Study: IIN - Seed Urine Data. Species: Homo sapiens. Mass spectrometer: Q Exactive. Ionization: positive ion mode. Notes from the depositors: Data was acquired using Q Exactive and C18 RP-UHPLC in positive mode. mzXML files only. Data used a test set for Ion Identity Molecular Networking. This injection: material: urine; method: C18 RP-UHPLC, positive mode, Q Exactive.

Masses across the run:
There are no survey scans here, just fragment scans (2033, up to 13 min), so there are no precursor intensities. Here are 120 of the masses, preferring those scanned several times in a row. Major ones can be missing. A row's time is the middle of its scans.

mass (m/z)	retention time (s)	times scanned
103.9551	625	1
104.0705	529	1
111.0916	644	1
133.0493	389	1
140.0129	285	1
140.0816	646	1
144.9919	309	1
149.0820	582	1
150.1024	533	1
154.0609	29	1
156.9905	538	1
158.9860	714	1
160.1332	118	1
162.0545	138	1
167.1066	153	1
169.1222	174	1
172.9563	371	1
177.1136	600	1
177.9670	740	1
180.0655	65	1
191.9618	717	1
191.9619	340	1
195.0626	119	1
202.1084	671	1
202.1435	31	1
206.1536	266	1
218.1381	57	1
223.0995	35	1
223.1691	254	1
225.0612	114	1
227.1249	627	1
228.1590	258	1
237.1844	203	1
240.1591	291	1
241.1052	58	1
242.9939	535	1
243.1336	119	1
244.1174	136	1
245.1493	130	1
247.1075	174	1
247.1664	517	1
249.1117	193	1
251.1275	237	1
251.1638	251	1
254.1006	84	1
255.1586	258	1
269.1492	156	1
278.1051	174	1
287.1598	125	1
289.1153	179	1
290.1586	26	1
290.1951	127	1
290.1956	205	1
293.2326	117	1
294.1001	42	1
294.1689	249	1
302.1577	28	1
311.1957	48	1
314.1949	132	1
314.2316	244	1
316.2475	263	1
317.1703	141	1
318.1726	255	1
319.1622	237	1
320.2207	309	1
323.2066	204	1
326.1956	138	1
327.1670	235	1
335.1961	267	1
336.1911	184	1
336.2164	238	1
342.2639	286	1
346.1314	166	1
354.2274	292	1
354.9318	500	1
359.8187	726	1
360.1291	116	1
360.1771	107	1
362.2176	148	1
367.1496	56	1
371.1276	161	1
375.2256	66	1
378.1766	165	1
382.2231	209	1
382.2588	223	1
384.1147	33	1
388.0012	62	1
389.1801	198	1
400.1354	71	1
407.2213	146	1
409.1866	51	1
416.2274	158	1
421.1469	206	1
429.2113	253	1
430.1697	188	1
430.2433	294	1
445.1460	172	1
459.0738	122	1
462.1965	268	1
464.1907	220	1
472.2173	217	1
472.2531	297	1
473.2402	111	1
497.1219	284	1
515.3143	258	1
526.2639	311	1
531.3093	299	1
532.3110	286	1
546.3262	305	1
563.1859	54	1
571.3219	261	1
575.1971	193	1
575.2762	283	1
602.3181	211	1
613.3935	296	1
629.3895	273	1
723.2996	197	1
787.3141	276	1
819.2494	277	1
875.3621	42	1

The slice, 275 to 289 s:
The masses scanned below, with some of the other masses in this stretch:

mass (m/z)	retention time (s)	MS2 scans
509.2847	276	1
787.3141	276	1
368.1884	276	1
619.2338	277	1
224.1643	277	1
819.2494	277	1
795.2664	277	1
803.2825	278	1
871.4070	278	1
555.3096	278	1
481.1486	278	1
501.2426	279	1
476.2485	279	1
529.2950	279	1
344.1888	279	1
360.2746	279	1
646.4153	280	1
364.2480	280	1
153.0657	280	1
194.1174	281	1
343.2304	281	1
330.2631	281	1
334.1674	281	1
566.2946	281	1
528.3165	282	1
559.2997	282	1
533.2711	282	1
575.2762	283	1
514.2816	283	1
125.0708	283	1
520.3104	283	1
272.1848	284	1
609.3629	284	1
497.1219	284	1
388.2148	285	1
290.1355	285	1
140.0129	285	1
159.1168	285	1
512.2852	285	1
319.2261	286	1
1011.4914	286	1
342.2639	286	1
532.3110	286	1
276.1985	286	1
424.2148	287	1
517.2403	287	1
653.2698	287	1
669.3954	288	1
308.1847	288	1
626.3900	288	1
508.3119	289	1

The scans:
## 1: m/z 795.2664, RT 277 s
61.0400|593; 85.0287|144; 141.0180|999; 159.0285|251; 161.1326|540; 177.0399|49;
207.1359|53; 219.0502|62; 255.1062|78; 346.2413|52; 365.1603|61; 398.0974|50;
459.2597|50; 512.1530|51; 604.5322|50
By mass alone: 161.1326 C12H17+, 85.0287 C4H5O2+. Formula: undetermined. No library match.

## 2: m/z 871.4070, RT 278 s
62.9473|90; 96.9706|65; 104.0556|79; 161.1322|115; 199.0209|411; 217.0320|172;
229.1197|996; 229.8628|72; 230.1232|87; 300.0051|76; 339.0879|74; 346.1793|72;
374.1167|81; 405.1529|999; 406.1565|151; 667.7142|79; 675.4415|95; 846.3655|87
Ion formula probably C44H64NaO16+. Estimated probability 0.67.
Fragment ions:
- 229.1197: C13H18NaO2+
- 217.0320: C6H10NaO7+
- 199.0209: C6H8NaO6+
- 161.1322: C12H17+

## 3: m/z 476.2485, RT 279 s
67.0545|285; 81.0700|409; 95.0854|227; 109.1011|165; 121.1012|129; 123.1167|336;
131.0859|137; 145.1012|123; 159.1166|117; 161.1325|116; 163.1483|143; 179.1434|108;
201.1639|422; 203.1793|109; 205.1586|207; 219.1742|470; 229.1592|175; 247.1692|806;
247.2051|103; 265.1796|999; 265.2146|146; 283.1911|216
C22H38NO10+; most likely C22H34O10 as [M+NH4]+. No structure assigned. Estimated probability 0.96.
Fragment ions:
- 283.1911: C16H27O4+
- 265.1796: C16H25O3+
- 247.2051: C17H27O+
- 247.1692: C16H23O2+
- 229.1592: C16H21O+
- 219.1742: C15H23O+
- 205.1586: C14H21O+
- 203.1793: C15H23+
- 201.1639: C15H21+
- 179.1434: C12H19O+
- 163.1483: C12H19+
- 161.1325: C12H17+
- 159.1166: C12H15+
- 145.1012: C11H13+
- 131.0859: C10H11+
- 123.1167: C9H15+
- 121.1012: C9H13+
- 109.1011: C8H13+
- 95.0854: C7H11+
- 81.0700: C6H9+
- 67.0545: C5H7+

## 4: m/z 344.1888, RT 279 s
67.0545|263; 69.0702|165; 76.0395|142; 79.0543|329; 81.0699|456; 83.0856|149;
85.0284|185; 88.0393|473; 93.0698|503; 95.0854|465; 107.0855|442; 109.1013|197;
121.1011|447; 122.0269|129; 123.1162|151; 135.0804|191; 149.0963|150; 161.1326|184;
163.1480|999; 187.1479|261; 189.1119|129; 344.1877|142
Ion formula probably C17H30NO4S+. Estimated probability 0.88.
Fragment ions:
- 344.1877: C17H30NO4S+ precursor
- 189.1119: C9H17O4+
- 187.1479: C14H19+
- 163.1480: C12H19+
- 161.1326: C12H17+
- 149.0963: C10H13O+
- 135.0804: C9H11O+
- 123.1162: C9H15+
- 122.0269: C3H8NO2S+
- 121.1011: C9H13+
- 109.1013: C8H13+
- 107.0855: C8H11+
- 95.0854: C7H11+
- 93.0698: C7H9+
- 88.0393: C3H6NO2+
- 85.0284: C4H5O2+
- 83.0856: C6H11+
- 81.0699: C6H9+
- 79.0543: C6H7+
- 76.0395: C2H6NO2+
- 69.0702: C5H9+
- 67.0545: C5H7+

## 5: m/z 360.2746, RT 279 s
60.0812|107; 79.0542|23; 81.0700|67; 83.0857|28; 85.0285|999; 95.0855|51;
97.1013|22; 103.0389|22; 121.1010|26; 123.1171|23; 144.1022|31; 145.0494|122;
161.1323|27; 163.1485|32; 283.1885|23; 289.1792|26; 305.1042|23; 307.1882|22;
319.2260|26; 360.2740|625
CAR 12:0;O, C19H37NO5, [M+H]+; acylcarnitine by its class-specific fragments.
Fragment ions:
- 360.2740: C19H38NO5+ precursor
- 145.0494: C6H9O4+
- 95.0855: C7H11+
- 85.0285: C4H5O2+
- 81.0700: C6H9+
- 60.0812: C3H10N+

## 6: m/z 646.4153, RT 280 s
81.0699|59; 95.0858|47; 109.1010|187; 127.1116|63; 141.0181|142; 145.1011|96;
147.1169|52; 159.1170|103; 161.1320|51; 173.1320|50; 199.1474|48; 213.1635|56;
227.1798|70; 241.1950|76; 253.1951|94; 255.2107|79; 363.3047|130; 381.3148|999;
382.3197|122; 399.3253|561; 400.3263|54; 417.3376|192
C33H60NO11+; most likely C33H56O11 as [M+NH4]+. No structure assigned.

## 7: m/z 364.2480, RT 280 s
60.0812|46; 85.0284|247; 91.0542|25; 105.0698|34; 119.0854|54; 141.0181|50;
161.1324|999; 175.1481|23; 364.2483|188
Ion formula C21H34NO4+; adduct and structure open. Estimated probability 1.00.
Fragment ions:
- 364.2483: C21H34NO4+ precursor
- 161.1324: C12H17+
- 141.0181: C6H5O4+
- 119.0854: C9H11+
- 85.0284: C4H5O2+
- 60.0812: C3H10N+

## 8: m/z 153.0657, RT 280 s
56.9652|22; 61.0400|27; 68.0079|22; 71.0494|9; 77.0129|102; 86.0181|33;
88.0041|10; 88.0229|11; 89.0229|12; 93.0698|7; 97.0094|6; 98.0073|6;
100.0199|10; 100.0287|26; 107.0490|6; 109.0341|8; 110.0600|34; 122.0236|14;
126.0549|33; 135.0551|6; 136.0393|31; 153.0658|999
[M+H]+ of C7H8N2O2, probably N1-Methyl-2-pyridone-5-carboxamide, Cn1cc(C(N)=O)ccc1=O. Estimated probability 0.86.
Fragment ions:
- 153.0658: C7H9N2O2+ precursor
- 136.0393: C7H6NO2+ loss of NH3
- 135.0551: C7H7N2O+ loss of H2O
- 126.0549: C6H8NO2+ loss of HCN
- 122.0236: C6H4NO2+ loss of CH5N
- 110.0600: C6H8NO+ loss of HNCO
- 77.0129: C4HN2+ loss of C3H8O2
- 71.0494: C4H7O+ loss of C3H2N2O
Structure candidates for C7H8N2O2 [M+H]+, most likely first:
- N1-Methyl-2-pyridone-5-carboxamide, Cn1cc(C(N)=O)ccc1=O (86%)
- none of these (14%)

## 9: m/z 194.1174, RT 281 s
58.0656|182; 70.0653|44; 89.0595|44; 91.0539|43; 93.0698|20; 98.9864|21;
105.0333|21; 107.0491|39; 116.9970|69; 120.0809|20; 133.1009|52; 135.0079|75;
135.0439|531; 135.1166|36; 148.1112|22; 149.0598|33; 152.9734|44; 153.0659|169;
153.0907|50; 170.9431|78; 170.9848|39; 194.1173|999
Ion formula C11H16NO2+; adduct and structure open. Estimated probability 0.96.
Fragment ions:
- 194.1173: C11H16NO2+ precursor
- 153.0907: C9H13O2+ loss of C2H3N
- 149.0598: C9H9O2+ loss of C2H7N
- 148.1112: C10H14N+ loss of CH2O2
- 135.1166: C10H15+ loss of CHNO2
- 135.0439: C8H7O2+ loss of C3H9N
- 133.1009: C10H13+ loss of CH3NO2
- 107.0491: C7H7O+ loss of C4H9NO
- 105.0333: C7H5O+ loss of C4H11NO
- 91.0539: C7H7+
- 70.0653: C4H8N+
- 58.0656: C3H8N+

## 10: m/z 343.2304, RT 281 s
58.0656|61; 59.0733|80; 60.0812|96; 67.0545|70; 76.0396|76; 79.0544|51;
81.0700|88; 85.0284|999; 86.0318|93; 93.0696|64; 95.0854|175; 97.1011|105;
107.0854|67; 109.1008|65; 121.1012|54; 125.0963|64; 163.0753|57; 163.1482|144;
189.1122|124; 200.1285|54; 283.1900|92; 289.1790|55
Ion formula probably C18H32NO5+. What was isolated is the M+1 isotope of that ion. Estimated probability 0.52.

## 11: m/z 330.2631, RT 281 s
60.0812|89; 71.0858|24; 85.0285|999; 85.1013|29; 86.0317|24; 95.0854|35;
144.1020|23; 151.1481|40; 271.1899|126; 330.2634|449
acylcarnitine; CAR 11:0; C18H35NO4; [M+H]+.
Fragment ions:
- 330.2634: C18H36NO4+ precursor
- 271.1899: C15H27O4+ loss of C3H9N
- 151.1481: C11H19+
- 85.0285: C4H5O2+
- 60.0812: C3H10N+

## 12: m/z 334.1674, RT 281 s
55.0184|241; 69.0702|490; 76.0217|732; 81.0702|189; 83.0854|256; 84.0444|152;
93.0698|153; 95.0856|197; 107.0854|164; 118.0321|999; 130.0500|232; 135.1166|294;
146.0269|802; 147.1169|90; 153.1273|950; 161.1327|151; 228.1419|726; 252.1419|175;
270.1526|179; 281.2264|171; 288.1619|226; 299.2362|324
C15H28NO5S+; most likely C15H27NO5S as [M+H]+. No structure assigned. Estimated probability 0.98.
Fragment ions:
- 288.1619: C14H26NO3S+ loss of CH2O2
- 270.1526: C14H24NO2S+ loss of CH2O2 + H2O
- 252.1419: C14H22NOS+
- 228.1419: C12H22NOS+
- 161.1327: C12H17+
- 153.1273: C10H17O+
- 147.1169: C11H15+
- 146.0269: C5H8NO2S+
- 135.1166: C10H15+
- 130.0500: C5H8NO3+
- 118.0321: C4H8NOS+
- 107.0854: C8H11+
- 95.0856: C7H11+
- 93.0698: C7H9+
- 84.0444: C4H6NO+
- 83.0854: C6H11+
- 81.0702: C6H9+
- 76.0217: C2H6NS+
- 69.0702: C5H9+
- 55.0184: C3H3O+
Structure candidates for C15H27NO5S [M+H]+, most likely first:
- CCCCCCCC(CC(=O)O)SCC(NC(C)=O)C(=O)O (in silico) (11%)
- CCCCCCCC(O)CC(=O)SCC(NC(C)=O)C(=O)O (in silico) (4%)
- none of these (85%)

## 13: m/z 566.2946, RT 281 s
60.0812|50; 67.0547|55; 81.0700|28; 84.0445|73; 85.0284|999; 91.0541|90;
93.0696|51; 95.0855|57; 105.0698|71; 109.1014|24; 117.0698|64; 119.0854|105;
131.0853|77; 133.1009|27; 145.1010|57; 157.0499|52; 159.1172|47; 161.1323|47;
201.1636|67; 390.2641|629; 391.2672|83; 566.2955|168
Ion formula probably C29H44NO10+. Estimated probability 0.84.
Fragment ions:
- 566.2955: C29H44NO10+ precursor
- 390.2641: C23H36NO4+
- 201.1636: C15H21+
- 161.1323: C12H17+
- 159.1172: C12H15+
- 157.0499: C7H9O4+
- 145.1010: C11H13+
- 131.0853: C10H11+
- 119.0854: C9H11+
- 117.0698: C9H9+
- 105.0698: C8H9+
- 95.0855: C7H11+
- 93.0696: C7H9+
- 91.0541: C7H7+
- 85.0284: C4H5O2+
- 84.0445: C4H6NO+
- 67.0547: C5H7+
- 60.0812: C3H10N+

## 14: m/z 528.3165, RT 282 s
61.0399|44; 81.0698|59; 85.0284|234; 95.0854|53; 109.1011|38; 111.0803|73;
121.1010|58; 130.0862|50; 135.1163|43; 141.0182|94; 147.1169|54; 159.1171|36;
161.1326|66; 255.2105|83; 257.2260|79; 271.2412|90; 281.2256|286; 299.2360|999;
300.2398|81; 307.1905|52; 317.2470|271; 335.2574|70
C27H46NO9+; most likely C27H42O9 as [M+NH4]+. No structure assigned. Estimated probability 0.91.
Fragment ions:
- 335.2574: C21H35O3+
- 317.2470: C21H33O2+
- 307.1905: C18H27O4+
- 299.2360: C21H31O+
- 281.2256: C21H29+
- 271.2412: C20H31+
- 257.2260: C19H29+
- 255.2105: C19H27+
- 161.1326: C12H17+
- 147.1169: C11H15+
- 141.0182: C6H5O4+
- 135.1163: C10H15+
- 121.1010: C9H13+
- 111.0803: C7H11O+
- 95.0854: C7H11+
- 85.0284: C4H5O2+
- 81.0698: C6H9+

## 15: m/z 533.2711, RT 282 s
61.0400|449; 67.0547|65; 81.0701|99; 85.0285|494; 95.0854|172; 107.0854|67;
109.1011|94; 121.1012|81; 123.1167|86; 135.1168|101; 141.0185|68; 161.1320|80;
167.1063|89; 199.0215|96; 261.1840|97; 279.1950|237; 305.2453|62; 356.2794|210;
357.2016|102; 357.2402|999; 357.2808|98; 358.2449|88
Appears at about the same time as scan 14, and together they fit one molecule, C27H42O9, as [M+NH4]+ there and [M+Na]+ here. So this ion is probably C27H42NaO9+.
Fragment ions:
- 357.2402: C21H34NaO3+
- 305.2453: C18H34NaO2+
- 279.1950: C17H27O3+
- 261.1840: C17H25O2+
- 199.0215: C6H8NaO6+
- 167.1063: C10H15O2+
- 161.1320: C12H17+
- 141.0185: C6H5O4+
- 135.1168: C10H15+
- 123.1167: C9H15+
- 121.1012: C9H13+
- 109.1011: C8H13+
- 107.0854: C8H11+
- 95.0854: C7H11+
- 85.0285: C4H5O2+
- 81.0701: C6H9+
- 67.0547: C5H7+

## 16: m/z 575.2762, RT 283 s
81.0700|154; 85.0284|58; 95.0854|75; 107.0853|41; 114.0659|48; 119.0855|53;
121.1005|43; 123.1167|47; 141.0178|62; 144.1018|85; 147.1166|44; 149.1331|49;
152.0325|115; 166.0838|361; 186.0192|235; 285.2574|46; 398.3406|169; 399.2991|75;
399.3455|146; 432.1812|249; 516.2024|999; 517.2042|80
Precursor loses C3H9N to 516.2024. By mass alone: 144.1018 C7H14NO2+, 119.0855 C9H11+, 95.0854 C7H11+, 85.0284 C4H5O2+, 81.0700 C6H9+. Formula: undetermined. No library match.

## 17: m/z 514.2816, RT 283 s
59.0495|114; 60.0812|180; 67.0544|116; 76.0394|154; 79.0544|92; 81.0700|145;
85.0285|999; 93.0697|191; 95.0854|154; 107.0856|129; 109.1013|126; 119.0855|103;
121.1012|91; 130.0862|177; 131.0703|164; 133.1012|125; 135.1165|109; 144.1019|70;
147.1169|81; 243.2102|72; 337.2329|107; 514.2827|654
By mass alone: 147.1169 C11H15+, 144.1019 C7H14NO2+, 135.1165 C10H15+, 133.1012 C10H13+, 131.0703 C6H11O3+, 130.0862 C6H12NO2+, 121.1012 C9H13+, 119.0855 C9H11+, 109.1013 C8H13+, 107.0856 C8H11+, 95.0854 C7H11+, 93.0697 C7H9+, 85.0285 C4H5O2+, 81.0700 C6H9+, 79.0544 C6H7+, 76.0394 C2H6NO2+, 67.0544 C5H7+, 60.0812 C3H10N+, 59.0495 C3H7O+. Often a marker: 85.0285 (the acylcarnitine marker); isomers are possible. Tentative formulas, best first: C26H44NO7S+, score 0.47. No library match.

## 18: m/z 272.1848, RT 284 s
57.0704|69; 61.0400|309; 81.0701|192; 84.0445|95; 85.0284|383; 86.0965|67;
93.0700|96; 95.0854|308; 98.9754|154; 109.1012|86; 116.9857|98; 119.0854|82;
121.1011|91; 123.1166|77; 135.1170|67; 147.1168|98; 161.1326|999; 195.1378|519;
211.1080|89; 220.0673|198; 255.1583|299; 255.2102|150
Ion formula C14H26NO4+; adduct and structure open. Estimated probability 0.90.
Fragment ions:
- 255.1583: C14H23O4+ loss of NH3
- 195.1378: C12H19O2+ loss of C2H7NO2
- 161.1326: C12H17+
- 147.1168: C11H15+
- 135.1170: C10H15+
- 123.1166: C9H15+
- 121.1011: C9H13+
- 119.0854: C9H11+
- 109.1012: C8H13+
- 95.0854: C7H11+
- 93.0700: C7H9+
- 86.0965: C5H12N+
- 85.0284: C4H5O2+
- 84.0445: C4H6NO+
- 81.0701: C6H9+
- 57.0704: C4H9+

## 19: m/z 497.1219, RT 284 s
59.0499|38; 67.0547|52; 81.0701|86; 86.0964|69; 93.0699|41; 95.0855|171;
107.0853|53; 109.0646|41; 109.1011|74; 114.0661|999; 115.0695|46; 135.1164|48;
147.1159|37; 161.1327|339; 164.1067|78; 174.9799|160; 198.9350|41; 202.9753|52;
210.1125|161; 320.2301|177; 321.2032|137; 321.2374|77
By mass alone: 164.1067 C10H14NO+, 161.1327 C12H17+, 114.0661 C4H8N3O+, 109.1011 C8H13+, 107.0853 C8H11+, 95.0855 C7H11+, 86.0964 C5H12N+, 81.0701 C6H9+, 67.0547 C5H7+. Formula: undetermined. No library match.

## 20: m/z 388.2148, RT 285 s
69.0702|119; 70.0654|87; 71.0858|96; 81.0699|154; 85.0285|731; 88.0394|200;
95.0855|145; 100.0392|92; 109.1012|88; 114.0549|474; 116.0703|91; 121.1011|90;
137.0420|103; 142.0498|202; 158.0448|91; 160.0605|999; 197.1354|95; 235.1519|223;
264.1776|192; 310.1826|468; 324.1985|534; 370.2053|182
Ion formula probably C19H34NO5S+. Another ion of the same compound would help confirm this. Estimated probability 0.71.
Fragment ions:
- 370.2053: C19H32NO4S+ loss of H2O
- 324.1985: C18H30NO2S+ loss of CH2O2 + H2O
- 310.1826: C17H28NO2S+ loss of C2H6O3
- 264.1776: C16H26NS+
- 235.1519: C15H23S+
- 197.1354: C12H21S+
- 160.0605: C6H10NO4+
- 158.0448: C6H8NO4+
- 142.0498: C6H8NO3+
- 137.0420: C8H9S+
- 121.1011: C9H13+
- 116.0703: C5H10NO2+
- 114.0549: C5H8NO2+
- 109.1012: C8H13+
- 100.0392: C4H6NO2+
- 95.0855: C7H11+
- 88.0394: C3H6NO2+
- 85.0285: C4H5O2+
- 81.0699: C6H9+
- 71.0858: C5H11+
- 70.0654: C4H8N+
- 69.0702: C5H9+

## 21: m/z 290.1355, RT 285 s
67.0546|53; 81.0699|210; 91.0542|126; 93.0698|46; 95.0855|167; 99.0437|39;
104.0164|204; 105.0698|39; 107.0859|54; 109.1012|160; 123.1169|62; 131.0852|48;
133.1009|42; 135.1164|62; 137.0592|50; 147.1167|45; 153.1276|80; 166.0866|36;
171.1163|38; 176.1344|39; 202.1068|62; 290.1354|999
Ion formula probably C14H21NNaO4+. Another ion of the same compound would help confirm this. Estimated probability 0.74.
Fragment ions:
- 290.1354: C14H21NNaO4+ precursor
- 202.1068: C9H16NO4+ loss of C5H5Na
- 171.1163: C13H15+
- 166.0866: C9H12NO2+
- 153.1276: C10H17O+
- 147.1167: C11H15+
- 137.0592: C8H9O2+
- 135.1164: C10H15+
- 133.1009: C10H13+
- 131.0852: C10H11+
- 123.1169: C9H15+
- 109.1012: C8H13+
- 107.0859: C8H11+
- 105.0698: C8H9+
- 99.0437: C5H7O2+
- 95.0855: C7H11+
- 93.0698: C7H9+
- 91.0542: C7H7+
- 81.0699: C6H9+
- 67.0546: C5H7+

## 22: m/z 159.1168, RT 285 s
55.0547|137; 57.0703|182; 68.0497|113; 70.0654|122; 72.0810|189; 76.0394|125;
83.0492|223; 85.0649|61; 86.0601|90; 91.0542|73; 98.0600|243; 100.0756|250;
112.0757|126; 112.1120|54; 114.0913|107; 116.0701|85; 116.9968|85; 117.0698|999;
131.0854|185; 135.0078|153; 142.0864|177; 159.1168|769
Precursor loses C2H4 to 131.0854, C3H6 to 117.0698. By mass alone: 131.0854 C10H11+, 117.0698 C9H9+, 91.0542 C7H7+, 57.0703 C4H9+, 55.0547 C4H7+. Formula: undetermined. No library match.

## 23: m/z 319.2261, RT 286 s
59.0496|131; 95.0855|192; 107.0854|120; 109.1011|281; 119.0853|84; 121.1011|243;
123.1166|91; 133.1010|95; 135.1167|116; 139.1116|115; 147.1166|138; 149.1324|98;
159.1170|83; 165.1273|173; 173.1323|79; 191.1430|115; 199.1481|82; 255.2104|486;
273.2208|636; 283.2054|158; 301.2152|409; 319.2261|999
Ion formula C20H31O3+; adduct and structure open. Estimated probability 1.00.
Fragment ions:
- 319.2261: C20H31O3+ precursor
- 301.2152: C20H29O2+ loss of H2O
- 283.2054: C20H27O+ loss of 2 H2O
- 273.2208: C19H29O+ loss of CH2O2
- 255.2104: C19H27+ loss of CH2O2 + H2O
- 199.1481: C15H19+
- 191.1430: C13H19O+
- 173.1323: C13H17+
- 165.1273: C11H17O+
- 159.1170: C12H15+
- 149.1324: C11H17+
- 147.1166: C11H15+
- 139.1116: C9H15O+
- 135.1167: C10H15+
- 133.1010: C10H13+
- 123.1166: C9H15+
- 121.1011: C9H13+
- 119.0853: C9H11+
- 109.1011: C8H13+
- 107.0854: C8H11+
- 95.0855: C7H11+
- 59.0496: C3H7O+

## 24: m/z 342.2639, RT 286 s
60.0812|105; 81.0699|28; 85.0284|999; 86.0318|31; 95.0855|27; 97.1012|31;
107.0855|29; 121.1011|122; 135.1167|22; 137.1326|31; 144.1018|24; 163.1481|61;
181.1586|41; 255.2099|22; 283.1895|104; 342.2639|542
CAR 12:1, C19H35NO4, [M+H]+; acylcarnitine by its class-specific fragments.
Fragment ions:
- 342.2639: C19H36NO4+ precursor
- 283.1895: C16H27O4+ loss of C3H9N
- 181.1586: C12H21O+
- 163.1481: C12H19+
- 121.1011: C9H13+
- 85.0284: C4H5O2+
- 60.0812: C3H10N+

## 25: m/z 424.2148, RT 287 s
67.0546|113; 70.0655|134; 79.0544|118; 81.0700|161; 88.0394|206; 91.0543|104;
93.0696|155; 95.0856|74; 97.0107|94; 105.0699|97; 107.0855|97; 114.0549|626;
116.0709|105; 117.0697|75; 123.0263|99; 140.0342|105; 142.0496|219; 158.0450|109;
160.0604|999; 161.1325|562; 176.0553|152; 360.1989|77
Ion formula probably C22H34NO5S+. Estimated probability 0.61.
Fragment ions:
- 360.1989: C21H30NO2S+ loss of CH2O2 + H2O
- 176.0553: C6H10NO5+
- 161.1325: C12H17+
- 160.0604: C6H10NO4+
- 158.0450: C6H8NO4+
- 142.0496: C6H8NO3+
- 140.0342: C6H6NO3+
- 123.0263: C7H7S+
- 117.0697: C9H9+
- 116.0709: C5H10NO2+
- 114.0549: C5H8NO2+
- 107.0855: C8H11+
- 105.0699: C8H9+
- 97.0107: C5H5S+
- 95.0856: C7H11+
- 93.0696: C7H9+
- 91.0543: C7H7+
- 88.0394: C3H6NO2+
- 81.0700: C6H9+
- 79.0544: C6H7+
- 70.0655: C4H8N+
- 67.0546: C5H7+
Structure candidates for C22H33NO5S [M+H]+, most likely first:
- CC1=CC(=O)OC(CC(O)C2CSC(=O)N2)CC(O)CCC(C)C=CC=CCC1 (21%)
- CC1=CC(=O)OC2CC(CCC(C)CC=CCCC1)OC(O)(C1CSC(=O)N1)C2 (4%)
- none of these (75%)

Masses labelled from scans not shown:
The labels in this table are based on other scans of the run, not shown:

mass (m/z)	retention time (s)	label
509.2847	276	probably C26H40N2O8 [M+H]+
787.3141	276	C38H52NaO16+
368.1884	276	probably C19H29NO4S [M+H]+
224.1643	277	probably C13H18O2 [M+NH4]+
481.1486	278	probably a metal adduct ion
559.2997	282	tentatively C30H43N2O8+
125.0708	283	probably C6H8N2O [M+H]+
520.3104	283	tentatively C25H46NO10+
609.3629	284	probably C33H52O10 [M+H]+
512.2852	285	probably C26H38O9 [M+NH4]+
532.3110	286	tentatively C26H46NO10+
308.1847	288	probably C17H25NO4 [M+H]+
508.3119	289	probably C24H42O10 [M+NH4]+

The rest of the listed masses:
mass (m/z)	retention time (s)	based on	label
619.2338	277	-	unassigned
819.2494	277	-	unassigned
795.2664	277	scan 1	unassigned
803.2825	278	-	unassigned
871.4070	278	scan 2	tentatively C44H64NaO16+
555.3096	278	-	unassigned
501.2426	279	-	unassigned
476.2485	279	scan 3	probably C22H34O10 [M+NH4]+
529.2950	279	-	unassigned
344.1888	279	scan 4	tentatively C17H30NO4S+
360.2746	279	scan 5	CAR 12:0;O, C19H37NO5 [M+H]+
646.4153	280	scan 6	probably C33H56O11 [M+NH4]+
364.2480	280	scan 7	C21H34NO4+
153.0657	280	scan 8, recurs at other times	likely N1-Methyl-2-pyridone-5-carboxamide, C7H8N2O2 [M+H]+ (perhaps background, or a peak's tail)
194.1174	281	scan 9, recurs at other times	C11H16NO2+ (perhaps background, or a peak's tail)
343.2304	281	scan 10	perhaps an isotope peak of C18H32NO5+
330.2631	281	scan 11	CAR 11:0, C18H35NO4 [M+H]+
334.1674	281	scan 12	probably C15H27NO5S [M+H]+
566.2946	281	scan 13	tentatively C29H44NO10+
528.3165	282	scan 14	probably C27H42O9 [M+NH4]+
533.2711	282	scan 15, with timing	probably [M+Na]+ of the molecule that gives 528.3165 (C27H42O9)
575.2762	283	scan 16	unassigned
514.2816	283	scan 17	unassigned
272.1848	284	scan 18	C14H26NO4+
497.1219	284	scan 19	unassigned
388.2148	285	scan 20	tentatively C19H34NO5S+
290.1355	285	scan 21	tentatively C14H21NNaO4+
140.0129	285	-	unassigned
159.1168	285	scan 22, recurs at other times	unassigned (perhaps background, or a peak's tail)
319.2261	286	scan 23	C20H31O3+
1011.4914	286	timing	probably [2M+Na]+ of the molecule that gives 512.2852 (C26H38O9)
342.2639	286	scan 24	CAR 12:1, C19H35NO4 [M+H]+
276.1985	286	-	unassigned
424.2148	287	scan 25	tentatively C22H34NO5S+
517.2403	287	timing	probably [M+Na]+ of the molecule that gives 512.2852 (C26H38O9)
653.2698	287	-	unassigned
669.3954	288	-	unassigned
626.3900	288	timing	probably [M+NH4]+ of the molecule that gives 609.3629 (C33H52O10)

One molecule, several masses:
- At 282 s, 2 masses probably come from one molecule, C27H42O9: 528.3165 [M+NH4]+ and 533.2711 [M+Na]+.
- At 284 s, 2 masses probably come from one molecule, C33H52O10: 609.3629 [M+H]+ and 626.3900 [M+NH4]+.
- At 285 s, 3 masses probably come from one molecule, C26H38O9: 512.2852 [M+NH4]+, 517.2403 [M+Na]+ and 1011.4914 [2M+Na]+.